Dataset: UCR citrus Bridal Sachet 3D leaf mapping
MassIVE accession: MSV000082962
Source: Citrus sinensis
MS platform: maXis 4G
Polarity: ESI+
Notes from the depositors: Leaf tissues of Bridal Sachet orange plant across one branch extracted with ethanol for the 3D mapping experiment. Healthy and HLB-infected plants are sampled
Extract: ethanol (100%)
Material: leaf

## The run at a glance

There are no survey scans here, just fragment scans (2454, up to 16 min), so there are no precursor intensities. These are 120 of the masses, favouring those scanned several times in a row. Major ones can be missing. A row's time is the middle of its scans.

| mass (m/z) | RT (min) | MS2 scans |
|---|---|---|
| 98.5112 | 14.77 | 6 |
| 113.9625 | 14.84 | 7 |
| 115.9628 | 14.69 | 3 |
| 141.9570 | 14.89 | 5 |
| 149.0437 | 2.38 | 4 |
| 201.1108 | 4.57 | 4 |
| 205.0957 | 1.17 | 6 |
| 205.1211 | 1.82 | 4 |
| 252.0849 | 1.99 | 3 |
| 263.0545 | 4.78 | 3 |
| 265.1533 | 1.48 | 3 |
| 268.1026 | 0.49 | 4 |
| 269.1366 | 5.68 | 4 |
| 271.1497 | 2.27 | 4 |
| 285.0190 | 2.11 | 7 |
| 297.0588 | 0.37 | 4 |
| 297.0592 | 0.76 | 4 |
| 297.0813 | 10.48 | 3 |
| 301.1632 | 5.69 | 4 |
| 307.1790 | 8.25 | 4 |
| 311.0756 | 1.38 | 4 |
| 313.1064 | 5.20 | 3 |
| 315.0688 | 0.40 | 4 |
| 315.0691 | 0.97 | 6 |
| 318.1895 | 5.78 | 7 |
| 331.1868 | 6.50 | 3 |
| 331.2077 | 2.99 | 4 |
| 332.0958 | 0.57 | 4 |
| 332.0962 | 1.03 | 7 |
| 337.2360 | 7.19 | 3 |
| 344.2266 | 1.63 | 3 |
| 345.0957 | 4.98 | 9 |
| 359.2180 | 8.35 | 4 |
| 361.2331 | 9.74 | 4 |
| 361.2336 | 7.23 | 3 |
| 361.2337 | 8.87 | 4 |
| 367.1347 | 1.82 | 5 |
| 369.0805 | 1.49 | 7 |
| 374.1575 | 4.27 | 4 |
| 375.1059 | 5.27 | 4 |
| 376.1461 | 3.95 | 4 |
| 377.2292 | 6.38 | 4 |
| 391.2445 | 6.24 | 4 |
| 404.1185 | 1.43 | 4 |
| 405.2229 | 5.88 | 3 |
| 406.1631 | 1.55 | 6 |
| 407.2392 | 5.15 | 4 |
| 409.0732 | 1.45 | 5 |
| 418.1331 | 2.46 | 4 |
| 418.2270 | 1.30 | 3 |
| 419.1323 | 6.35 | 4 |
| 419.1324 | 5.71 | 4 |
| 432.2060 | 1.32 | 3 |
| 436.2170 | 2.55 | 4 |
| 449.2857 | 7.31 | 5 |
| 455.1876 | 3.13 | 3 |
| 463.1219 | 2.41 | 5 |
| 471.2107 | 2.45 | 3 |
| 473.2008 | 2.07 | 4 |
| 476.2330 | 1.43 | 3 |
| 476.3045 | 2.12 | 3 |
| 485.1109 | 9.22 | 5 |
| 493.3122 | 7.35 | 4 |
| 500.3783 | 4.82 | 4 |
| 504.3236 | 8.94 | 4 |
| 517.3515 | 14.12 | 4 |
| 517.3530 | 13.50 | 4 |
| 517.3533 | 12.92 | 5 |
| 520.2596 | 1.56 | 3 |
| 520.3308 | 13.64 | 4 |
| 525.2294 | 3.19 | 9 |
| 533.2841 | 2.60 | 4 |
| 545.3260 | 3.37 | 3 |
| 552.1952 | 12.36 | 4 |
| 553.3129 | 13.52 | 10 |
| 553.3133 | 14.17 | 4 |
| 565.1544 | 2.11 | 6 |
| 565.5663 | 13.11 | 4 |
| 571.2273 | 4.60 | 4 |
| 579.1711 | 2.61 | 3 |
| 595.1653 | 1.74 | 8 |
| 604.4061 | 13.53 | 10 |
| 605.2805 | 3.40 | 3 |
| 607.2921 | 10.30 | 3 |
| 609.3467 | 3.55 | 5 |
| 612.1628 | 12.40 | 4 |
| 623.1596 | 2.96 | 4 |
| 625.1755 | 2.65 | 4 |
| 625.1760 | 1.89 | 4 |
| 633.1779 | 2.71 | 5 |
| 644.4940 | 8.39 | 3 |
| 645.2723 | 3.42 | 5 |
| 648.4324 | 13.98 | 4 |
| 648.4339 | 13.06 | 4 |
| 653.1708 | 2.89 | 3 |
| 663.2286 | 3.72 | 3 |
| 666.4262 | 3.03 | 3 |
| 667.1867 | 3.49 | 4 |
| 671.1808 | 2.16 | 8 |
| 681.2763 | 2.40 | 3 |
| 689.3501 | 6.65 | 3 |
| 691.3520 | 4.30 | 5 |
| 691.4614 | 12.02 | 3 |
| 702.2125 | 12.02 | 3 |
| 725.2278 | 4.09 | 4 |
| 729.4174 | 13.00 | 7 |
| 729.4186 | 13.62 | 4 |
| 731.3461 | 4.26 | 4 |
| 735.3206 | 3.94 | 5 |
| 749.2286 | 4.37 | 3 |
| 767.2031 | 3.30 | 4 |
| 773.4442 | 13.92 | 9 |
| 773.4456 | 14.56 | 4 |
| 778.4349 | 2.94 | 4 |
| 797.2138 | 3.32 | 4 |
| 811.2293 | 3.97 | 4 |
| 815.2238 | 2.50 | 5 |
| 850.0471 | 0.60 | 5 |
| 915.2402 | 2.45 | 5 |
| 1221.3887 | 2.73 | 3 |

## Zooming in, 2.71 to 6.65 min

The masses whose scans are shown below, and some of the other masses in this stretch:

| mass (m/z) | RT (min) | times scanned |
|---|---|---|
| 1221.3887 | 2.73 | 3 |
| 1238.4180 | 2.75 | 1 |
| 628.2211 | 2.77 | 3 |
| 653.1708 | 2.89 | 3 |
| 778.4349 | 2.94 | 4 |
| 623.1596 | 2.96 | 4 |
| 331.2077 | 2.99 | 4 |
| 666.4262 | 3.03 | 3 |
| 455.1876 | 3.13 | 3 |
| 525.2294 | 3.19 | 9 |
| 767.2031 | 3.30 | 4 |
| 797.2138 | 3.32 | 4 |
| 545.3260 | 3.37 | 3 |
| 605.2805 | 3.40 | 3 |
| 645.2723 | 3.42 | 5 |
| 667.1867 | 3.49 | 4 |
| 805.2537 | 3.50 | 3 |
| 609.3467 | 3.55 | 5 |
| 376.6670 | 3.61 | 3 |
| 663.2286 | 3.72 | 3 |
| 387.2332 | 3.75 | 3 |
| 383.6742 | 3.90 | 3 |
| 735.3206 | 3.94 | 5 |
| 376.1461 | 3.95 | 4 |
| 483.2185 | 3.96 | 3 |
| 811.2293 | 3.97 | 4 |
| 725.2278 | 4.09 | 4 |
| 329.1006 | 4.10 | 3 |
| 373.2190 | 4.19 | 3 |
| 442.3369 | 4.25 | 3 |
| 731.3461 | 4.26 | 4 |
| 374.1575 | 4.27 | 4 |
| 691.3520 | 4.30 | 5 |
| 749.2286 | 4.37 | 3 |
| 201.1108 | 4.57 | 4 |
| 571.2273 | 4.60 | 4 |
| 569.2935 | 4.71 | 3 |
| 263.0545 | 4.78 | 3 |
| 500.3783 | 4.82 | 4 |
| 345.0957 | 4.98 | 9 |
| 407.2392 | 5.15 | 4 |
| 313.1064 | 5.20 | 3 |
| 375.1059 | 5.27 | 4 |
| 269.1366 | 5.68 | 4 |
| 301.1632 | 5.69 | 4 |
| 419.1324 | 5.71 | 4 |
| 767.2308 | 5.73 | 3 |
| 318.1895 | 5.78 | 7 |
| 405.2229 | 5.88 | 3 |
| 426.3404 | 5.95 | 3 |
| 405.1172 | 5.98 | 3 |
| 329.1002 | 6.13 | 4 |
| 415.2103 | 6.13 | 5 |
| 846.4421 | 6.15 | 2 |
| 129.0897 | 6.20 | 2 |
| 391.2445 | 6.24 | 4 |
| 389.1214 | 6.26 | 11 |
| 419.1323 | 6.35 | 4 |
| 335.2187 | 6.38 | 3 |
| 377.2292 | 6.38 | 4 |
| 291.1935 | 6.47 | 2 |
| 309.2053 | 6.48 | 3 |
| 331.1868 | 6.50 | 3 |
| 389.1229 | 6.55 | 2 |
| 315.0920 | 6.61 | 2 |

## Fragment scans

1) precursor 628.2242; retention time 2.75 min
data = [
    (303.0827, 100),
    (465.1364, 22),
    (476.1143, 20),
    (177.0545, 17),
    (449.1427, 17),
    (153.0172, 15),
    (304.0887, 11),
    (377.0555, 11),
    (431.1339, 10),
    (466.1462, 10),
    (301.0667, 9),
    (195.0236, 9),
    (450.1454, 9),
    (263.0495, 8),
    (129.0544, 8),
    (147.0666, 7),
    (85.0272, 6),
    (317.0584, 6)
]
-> Assigned product ions: 465.1364 C22H25O11+, 449.1427 C22H25O10+, 377.0555 C10H17O15+, 303.0827 C16H15O6+, 177.0545 C10H9O3+, 153.0172 C7H5O4+. [M+NH4]+ of C28H34O15: Hesperidin, COc1ccc(C2CC(=O)c3c(O)cc(OC4OC(COC5OC(C)C(O)C(O)C5O)C(O)C(O)C4O)cc3O2)cc1O, or an isomer much like it.
Possible structures for C28H34O15 [M+NH4]+ (probability): Hesperidin, COc1ccc(C2CC(=O)c3c(O)cc(OC4OC(COC5OC(C)C(O)C(O)C5O)C(O)C(O)C4O)cc3O2)cc1O, p=35%; Neohesperidin, COc1ccc(C2CC(=O)c3c(O)cc(OC4OC(CO)C(O)C(O)C4OC4OC(C)C(O)C(O)C4O)cc3O2)cc1O, p=11%; Clematin, COc1cc(C2CC(=O)c3c(O)cc(OC4OC(COC5OC(C)C(O)C(O)C5O)C(O)C(O)C4O)cc3O2)ccc1O, p=4%; other, p=50%

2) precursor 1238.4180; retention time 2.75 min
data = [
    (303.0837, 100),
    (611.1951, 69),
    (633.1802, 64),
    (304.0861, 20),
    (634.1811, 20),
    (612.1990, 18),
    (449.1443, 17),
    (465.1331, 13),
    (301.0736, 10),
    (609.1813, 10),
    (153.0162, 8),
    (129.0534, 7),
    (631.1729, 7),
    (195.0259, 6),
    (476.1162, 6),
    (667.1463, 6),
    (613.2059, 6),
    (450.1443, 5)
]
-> Comes out with scan 1, and the two masses fit one molecule, C28H34O15, as [M+NH4]+ there and [2M+NH4]+ here. The ion is then C56H72NO30+.

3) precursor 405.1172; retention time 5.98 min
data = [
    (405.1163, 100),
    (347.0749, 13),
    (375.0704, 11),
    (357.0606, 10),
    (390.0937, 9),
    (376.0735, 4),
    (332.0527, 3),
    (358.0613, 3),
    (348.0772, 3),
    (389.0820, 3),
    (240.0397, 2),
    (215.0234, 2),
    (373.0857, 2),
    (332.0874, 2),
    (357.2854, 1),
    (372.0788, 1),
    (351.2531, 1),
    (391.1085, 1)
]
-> Ion C20H21O9+, likely [M+H]+ of C20H20O9; structure open. Likely class: Flavonoids.
Possible structures for C20H20O9 [M+H]+ (probability): COc1ccc(-c2oc3c(OC)c(OC)c(O)c(O)c3c(=O)c2OC)cc1OC, p=16%; 5,7-Dihydroxy-3,6,8,3',4'-pentamethoxyflavone, COc1ccc(-c2oc3c(OC)c(O)c(OC)c(O)c3c(=O)c2OC)cc1OC, p=11%; 3,5-dihydroxy-6,7,8,3',4'-pentamethoxyflavone, COc1ccc(-c2oc3c(OC)c(OC)c(OC)c(O)c3c(=O)c2O)cc1OC, p=4%; other, p=69%

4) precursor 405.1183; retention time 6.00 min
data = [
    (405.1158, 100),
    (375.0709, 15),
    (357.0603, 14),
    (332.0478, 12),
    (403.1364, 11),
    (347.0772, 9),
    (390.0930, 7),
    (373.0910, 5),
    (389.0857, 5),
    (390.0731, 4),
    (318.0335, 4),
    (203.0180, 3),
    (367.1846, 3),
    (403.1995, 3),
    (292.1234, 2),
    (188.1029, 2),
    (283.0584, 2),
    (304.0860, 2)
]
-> Precursor loses CH4O to 373.0910. Fragment formulas: 375.0709 C18H15O9+, 357.0603 C18H13O8+. Ion C20H21O9+, likely [M+H]+ of C20H20O9; structure open.

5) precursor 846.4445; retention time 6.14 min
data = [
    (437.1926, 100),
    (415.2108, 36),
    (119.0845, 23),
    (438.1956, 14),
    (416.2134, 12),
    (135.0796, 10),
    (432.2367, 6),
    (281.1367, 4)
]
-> Best ion formula, uncertain: C48H64NO12+. This ion alone may not settle the call.

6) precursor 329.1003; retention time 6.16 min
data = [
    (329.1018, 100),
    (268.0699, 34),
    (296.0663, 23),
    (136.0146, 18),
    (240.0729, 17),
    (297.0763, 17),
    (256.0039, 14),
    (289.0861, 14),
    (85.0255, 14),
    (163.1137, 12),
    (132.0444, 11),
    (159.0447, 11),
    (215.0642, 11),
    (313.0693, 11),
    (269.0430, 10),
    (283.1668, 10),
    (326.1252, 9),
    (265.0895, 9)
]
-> Assigned ions: 313.0693 C17H13O6+, 297.0763 C17H13O5+, 269.0430 C15H9O5+, 159.0447 C10H7O2+. Best ion formula, uncertain: C18H17O6+.

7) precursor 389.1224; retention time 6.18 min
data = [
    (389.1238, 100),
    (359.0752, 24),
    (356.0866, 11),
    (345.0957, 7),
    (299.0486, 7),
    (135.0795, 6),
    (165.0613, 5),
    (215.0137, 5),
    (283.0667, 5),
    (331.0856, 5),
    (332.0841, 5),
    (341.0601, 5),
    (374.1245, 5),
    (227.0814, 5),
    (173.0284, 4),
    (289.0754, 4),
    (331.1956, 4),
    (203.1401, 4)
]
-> The ion is C20H21O8+. A better scan would help confirm this.

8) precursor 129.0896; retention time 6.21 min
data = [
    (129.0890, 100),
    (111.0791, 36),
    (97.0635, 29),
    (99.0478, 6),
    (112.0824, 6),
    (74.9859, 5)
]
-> Precursor loses H2O to 111.0791, CH4O to 97.0635. No formula scored well. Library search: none.

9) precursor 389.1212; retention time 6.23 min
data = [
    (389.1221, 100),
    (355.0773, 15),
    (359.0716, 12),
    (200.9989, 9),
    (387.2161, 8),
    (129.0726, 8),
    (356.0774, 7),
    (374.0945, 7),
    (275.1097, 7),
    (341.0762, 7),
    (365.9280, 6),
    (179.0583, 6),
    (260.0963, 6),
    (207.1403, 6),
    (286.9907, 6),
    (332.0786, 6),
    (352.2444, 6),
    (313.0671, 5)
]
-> Best ion formula, uncertain: C20H21O8+. A better scan would help confirm this.

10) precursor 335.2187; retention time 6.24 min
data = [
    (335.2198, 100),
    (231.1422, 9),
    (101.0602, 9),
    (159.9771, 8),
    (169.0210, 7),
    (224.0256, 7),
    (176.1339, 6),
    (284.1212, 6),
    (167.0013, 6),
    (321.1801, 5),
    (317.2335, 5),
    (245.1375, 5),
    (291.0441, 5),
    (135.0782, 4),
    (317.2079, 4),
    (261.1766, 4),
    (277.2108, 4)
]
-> Precursor loses H2O to 317.2079. Best ion formula, uncertain: C18H32NaO4+. A better scan would help confirm this.

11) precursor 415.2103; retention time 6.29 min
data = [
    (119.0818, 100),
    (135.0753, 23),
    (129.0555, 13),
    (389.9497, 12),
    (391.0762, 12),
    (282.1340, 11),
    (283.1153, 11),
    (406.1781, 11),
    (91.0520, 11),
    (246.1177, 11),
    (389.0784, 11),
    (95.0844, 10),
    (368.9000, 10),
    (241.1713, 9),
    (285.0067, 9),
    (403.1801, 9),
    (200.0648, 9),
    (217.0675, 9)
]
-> Best ion formula, uncertain: C24H31O6+. A better scan would help confirm this. Much of the strong signal is not assigned to this ion.

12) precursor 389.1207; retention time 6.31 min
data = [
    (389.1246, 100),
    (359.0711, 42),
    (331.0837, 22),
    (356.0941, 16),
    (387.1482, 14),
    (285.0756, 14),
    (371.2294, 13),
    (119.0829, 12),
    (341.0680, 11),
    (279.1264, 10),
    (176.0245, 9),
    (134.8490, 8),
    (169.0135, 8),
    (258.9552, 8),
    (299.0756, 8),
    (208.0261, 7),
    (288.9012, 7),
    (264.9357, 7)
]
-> Best ion formula, uncertain: C20H21O8+. A better scan would help confirm this.

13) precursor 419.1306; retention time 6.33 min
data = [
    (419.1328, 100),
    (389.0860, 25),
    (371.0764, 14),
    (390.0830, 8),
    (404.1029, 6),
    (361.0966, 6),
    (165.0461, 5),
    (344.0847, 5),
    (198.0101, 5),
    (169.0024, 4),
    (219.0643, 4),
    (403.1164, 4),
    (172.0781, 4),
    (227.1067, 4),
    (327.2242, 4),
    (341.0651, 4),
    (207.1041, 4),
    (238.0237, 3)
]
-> Assigned product ions: 389.0860 C19H17O9+, 371.0764 C19H15O8+, 227.1067 C15H15O2+, 219.0643 C12H11O4+. Best ion formula, uncertain: C21H23O9+. Likely class: Flavonoids.
Possible structures for C21H22O9 [M+H]+ (probability): COc1ccc(-c2oc3c(OC)c(OC)c(OC)c(O)c3c(=O)c2OC)cc1OC, p=10%; Natsudaidain, COc1ccc(-c2oc3c(OC)c(OC)c(OC)c(OC)c3c(=O)c2O)cc1OC, p=3%; other, p=87%

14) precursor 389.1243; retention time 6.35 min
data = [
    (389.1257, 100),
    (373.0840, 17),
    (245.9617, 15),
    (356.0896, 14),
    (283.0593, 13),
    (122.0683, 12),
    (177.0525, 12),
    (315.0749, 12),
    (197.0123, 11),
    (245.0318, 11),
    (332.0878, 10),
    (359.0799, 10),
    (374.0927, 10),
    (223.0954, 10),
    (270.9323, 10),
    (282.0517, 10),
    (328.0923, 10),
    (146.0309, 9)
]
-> Best ion formula, uncertain: C20H21O8+. A better scan would help confirm this.

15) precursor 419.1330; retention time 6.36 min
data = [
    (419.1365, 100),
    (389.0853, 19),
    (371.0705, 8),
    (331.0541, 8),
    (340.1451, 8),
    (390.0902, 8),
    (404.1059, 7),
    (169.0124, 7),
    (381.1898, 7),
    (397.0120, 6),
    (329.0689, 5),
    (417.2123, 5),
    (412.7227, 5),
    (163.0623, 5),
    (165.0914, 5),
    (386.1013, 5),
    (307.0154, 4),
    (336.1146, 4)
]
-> Assigned product ions: 389.0853 C19H17O9+, 169.0124 C7H5O5+. The ion is C21H23O9+.

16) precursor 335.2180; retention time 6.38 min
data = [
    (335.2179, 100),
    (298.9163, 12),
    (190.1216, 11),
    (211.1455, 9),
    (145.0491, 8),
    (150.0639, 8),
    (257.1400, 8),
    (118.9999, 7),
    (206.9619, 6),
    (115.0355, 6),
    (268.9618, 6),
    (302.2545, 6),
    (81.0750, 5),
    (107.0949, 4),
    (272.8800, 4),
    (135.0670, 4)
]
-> Best ion formula, uncertain: C18H32NaO4+. A better scan would help confirm this.

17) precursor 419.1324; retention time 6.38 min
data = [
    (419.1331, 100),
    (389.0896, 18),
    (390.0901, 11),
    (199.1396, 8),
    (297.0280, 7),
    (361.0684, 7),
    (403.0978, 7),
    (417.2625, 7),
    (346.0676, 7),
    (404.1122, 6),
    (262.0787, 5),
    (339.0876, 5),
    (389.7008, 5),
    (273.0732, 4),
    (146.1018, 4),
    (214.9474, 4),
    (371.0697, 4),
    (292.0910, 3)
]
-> Precursor loses C6H10O4 to 273.0732. Peaks explained: 403.0978 C20H19O9+, 339.0876 C19H15O6+. Best ion formula, uncertain: C21H23O9+.

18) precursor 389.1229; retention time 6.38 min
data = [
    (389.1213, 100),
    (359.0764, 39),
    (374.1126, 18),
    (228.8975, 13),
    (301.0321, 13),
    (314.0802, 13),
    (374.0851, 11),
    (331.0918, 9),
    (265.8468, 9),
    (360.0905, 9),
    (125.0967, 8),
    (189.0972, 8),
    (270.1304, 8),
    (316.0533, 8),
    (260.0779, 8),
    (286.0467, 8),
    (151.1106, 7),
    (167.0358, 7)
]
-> Best ion formula, uncertain: C20H21O8+. A better scan would help confirm this.

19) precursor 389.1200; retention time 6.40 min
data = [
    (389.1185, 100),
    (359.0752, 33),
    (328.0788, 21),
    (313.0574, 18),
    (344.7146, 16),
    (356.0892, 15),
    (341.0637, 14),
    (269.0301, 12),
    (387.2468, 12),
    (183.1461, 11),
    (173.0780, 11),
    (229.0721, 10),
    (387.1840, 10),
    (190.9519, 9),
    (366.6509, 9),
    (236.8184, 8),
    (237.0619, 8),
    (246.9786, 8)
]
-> Best ion formula, uncertain: C20H21O8+. A better scan would help confirm this.

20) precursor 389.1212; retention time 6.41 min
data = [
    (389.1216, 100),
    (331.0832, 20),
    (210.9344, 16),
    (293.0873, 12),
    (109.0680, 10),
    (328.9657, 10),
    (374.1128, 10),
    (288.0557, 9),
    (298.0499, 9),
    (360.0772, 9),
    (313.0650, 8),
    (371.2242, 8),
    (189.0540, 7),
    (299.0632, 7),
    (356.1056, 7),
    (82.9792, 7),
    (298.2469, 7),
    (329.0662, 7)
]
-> Best ion formula, uncertain: C20H21O8+. A better scan would help confirm this.

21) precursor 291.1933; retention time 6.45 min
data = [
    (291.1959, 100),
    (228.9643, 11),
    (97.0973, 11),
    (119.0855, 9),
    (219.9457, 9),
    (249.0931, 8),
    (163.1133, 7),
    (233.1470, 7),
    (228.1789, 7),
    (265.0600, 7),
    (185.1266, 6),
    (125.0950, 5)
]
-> Best ion formula, uncertain: C18H27O3+. A better scan would help confirm this.

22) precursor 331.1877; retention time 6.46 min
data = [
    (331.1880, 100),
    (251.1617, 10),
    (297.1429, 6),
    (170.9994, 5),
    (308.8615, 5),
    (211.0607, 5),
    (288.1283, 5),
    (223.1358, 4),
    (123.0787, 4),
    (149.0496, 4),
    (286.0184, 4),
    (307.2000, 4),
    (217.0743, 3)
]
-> Best ion formula, uncertain: C18H28NaO4+. This ion alone may not settle the call.

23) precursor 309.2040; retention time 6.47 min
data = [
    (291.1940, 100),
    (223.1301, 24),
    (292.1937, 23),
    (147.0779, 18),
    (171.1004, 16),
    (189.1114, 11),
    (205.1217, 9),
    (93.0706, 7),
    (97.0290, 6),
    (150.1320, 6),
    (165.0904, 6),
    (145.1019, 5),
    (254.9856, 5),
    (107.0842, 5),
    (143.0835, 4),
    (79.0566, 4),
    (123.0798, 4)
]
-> Precursor loses H2O to 291.1940. Ion C18H29O4+, likely [M+H]+ of C18H28O4; structure open. A better scan would help confirm this.

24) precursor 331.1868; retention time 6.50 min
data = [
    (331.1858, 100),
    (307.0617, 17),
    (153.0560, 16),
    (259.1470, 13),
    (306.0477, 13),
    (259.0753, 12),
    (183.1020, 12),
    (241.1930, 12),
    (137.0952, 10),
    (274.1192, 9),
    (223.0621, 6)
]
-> Comes out with scan 23, and the two masses fit one molecule, C18H28O4, as [M+H]+ there and [M+Na]+ here. The ion is then C18H28NaO4+.

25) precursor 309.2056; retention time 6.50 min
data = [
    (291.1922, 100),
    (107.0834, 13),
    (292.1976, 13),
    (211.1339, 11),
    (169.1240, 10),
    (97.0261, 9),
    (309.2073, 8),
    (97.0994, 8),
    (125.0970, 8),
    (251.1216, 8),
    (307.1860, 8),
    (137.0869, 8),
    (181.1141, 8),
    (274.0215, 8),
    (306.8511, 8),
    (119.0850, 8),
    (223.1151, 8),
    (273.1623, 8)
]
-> Precursor loses H2O to 291.1922. Ion C18H29O4+, likely [M+H]+ of C18H28O4; structure open. A better scan would help confirm this.

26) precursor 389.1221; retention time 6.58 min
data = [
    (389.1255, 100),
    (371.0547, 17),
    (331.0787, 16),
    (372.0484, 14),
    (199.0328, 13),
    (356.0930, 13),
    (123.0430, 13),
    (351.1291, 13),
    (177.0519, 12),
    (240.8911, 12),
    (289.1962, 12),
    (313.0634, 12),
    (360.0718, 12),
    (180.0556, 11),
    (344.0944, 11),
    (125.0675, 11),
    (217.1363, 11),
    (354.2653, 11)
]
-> Assigned ions: 331.0787 C17H15O7+, 123.0430 C7H7O2+. Best ion formula, uncertain: C20H21O8+. Much of the strong signal is not assigned to this ion.

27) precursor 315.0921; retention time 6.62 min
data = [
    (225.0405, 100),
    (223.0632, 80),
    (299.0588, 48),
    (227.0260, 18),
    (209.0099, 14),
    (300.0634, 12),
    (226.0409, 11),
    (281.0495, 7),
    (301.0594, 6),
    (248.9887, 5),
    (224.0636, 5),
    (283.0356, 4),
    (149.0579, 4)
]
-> Likely siloxane background ion.

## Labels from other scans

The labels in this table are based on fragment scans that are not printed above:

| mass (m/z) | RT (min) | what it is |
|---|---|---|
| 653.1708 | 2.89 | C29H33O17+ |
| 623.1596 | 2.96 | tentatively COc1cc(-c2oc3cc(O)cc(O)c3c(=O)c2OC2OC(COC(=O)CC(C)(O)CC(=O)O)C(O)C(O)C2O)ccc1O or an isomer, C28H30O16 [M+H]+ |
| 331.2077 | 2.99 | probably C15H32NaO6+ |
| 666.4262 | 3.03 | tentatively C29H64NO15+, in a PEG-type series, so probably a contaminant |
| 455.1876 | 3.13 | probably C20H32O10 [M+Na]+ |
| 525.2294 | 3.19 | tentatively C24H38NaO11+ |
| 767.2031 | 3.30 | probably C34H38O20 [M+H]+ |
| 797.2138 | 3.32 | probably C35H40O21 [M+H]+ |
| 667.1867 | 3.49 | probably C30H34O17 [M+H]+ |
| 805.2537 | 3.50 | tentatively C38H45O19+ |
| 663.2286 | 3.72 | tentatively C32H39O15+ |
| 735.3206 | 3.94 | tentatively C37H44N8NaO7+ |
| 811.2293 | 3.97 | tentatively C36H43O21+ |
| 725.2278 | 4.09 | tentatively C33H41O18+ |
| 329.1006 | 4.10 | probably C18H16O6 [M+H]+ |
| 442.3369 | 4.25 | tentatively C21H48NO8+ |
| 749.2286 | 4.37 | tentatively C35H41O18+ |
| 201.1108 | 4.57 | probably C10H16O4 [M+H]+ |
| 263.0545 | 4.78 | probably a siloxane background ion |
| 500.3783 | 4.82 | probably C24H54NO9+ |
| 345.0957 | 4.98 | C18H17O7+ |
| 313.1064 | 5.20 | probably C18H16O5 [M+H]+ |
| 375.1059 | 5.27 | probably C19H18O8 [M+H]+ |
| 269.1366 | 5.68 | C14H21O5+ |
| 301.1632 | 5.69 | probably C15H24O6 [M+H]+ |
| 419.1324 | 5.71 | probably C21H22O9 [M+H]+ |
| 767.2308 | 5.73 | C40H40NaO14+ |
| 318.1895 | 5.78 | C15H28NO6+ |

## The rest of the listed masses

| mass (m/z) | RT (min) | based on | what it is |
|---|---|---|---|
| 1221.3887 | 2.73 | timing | probably [2M+H]+ of the molecule that gives 628.2211 (Hesperidin or an isomer) |
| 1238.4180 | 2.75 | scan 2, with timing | probably [2M+NH4]+ of the molecule that gives 628.2211 (Hesperidin or an isomer) |
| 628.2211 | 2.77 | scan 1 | Hesperidin or an isomer, C28H34O15 [M+NH4]+ |
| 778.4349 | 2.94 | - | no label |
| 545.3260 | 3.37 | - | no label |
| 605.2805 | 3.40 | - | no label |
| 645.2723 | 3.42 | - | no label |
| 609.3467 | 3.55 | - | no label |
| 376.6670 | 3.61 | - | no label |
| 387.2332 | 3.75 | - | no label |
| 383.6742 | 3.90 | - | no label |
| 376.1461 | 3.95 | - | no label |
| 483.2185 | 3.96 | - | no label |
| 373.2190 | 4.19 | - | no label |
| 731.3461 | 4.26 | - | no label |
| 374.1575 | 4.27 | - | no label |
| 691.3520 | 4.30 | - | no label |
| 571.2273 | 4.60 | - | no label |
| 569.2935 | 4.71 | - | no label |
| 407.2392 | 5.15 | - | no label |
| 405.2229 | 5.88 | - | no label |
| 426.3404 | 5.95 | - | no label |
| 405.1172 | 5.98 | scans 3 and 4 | probably C20H20O9 [M+H]+ |
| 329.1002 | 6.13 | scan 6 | tentatively C18H17O6+ |
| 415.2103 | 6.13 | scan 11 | tentatively C24H31O6+ (the spectrum may be mixed) |
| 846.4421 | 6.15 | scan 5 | tentatively C48H64NO12+ |
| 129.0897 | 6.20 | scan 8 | no label |
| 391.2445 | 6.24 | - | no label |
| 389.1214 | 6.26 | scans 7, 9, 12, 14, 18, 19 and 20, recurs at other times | probably C20H21O8+ (perhaps background, or a peak's tail) |
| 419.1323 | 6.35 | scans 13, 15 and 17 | tentatively C21H23O9+ |
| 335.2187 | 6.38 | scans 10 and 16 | tentatively C18H32NaO4+ |
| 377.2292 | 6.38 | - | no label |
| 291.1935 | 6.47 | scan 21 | tentatively C18H27O3+ |
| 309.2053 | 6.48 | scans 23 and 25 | probably C18H28O4 [M+H]+ |
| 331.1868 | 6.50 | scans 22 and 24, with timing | probably [M+Na]+ of the molecule that gives 309.2053 (C18H28O4) |
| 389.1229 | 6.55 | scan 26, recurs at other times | tentatively C20H21O8+ (the spectrum may be mixed) (perhaps background, or a peak's tail) |
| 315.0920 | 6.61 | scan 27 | probably a siloxane background ion |

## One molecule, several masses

- At 2.77 min, 3 masses probably come from one molecule, Hesperidin or an isomer (C28H34O15): 628.2211 [M+NH4]+, 1221.3887 [2M+H]+ and 1238.4180 [2M+NH4]+.
- At 6.48 min, 2 masses probably come from one molecule, C18H28O4: 309.2053 [M+H]+ and 331.1868 [M+Na]+.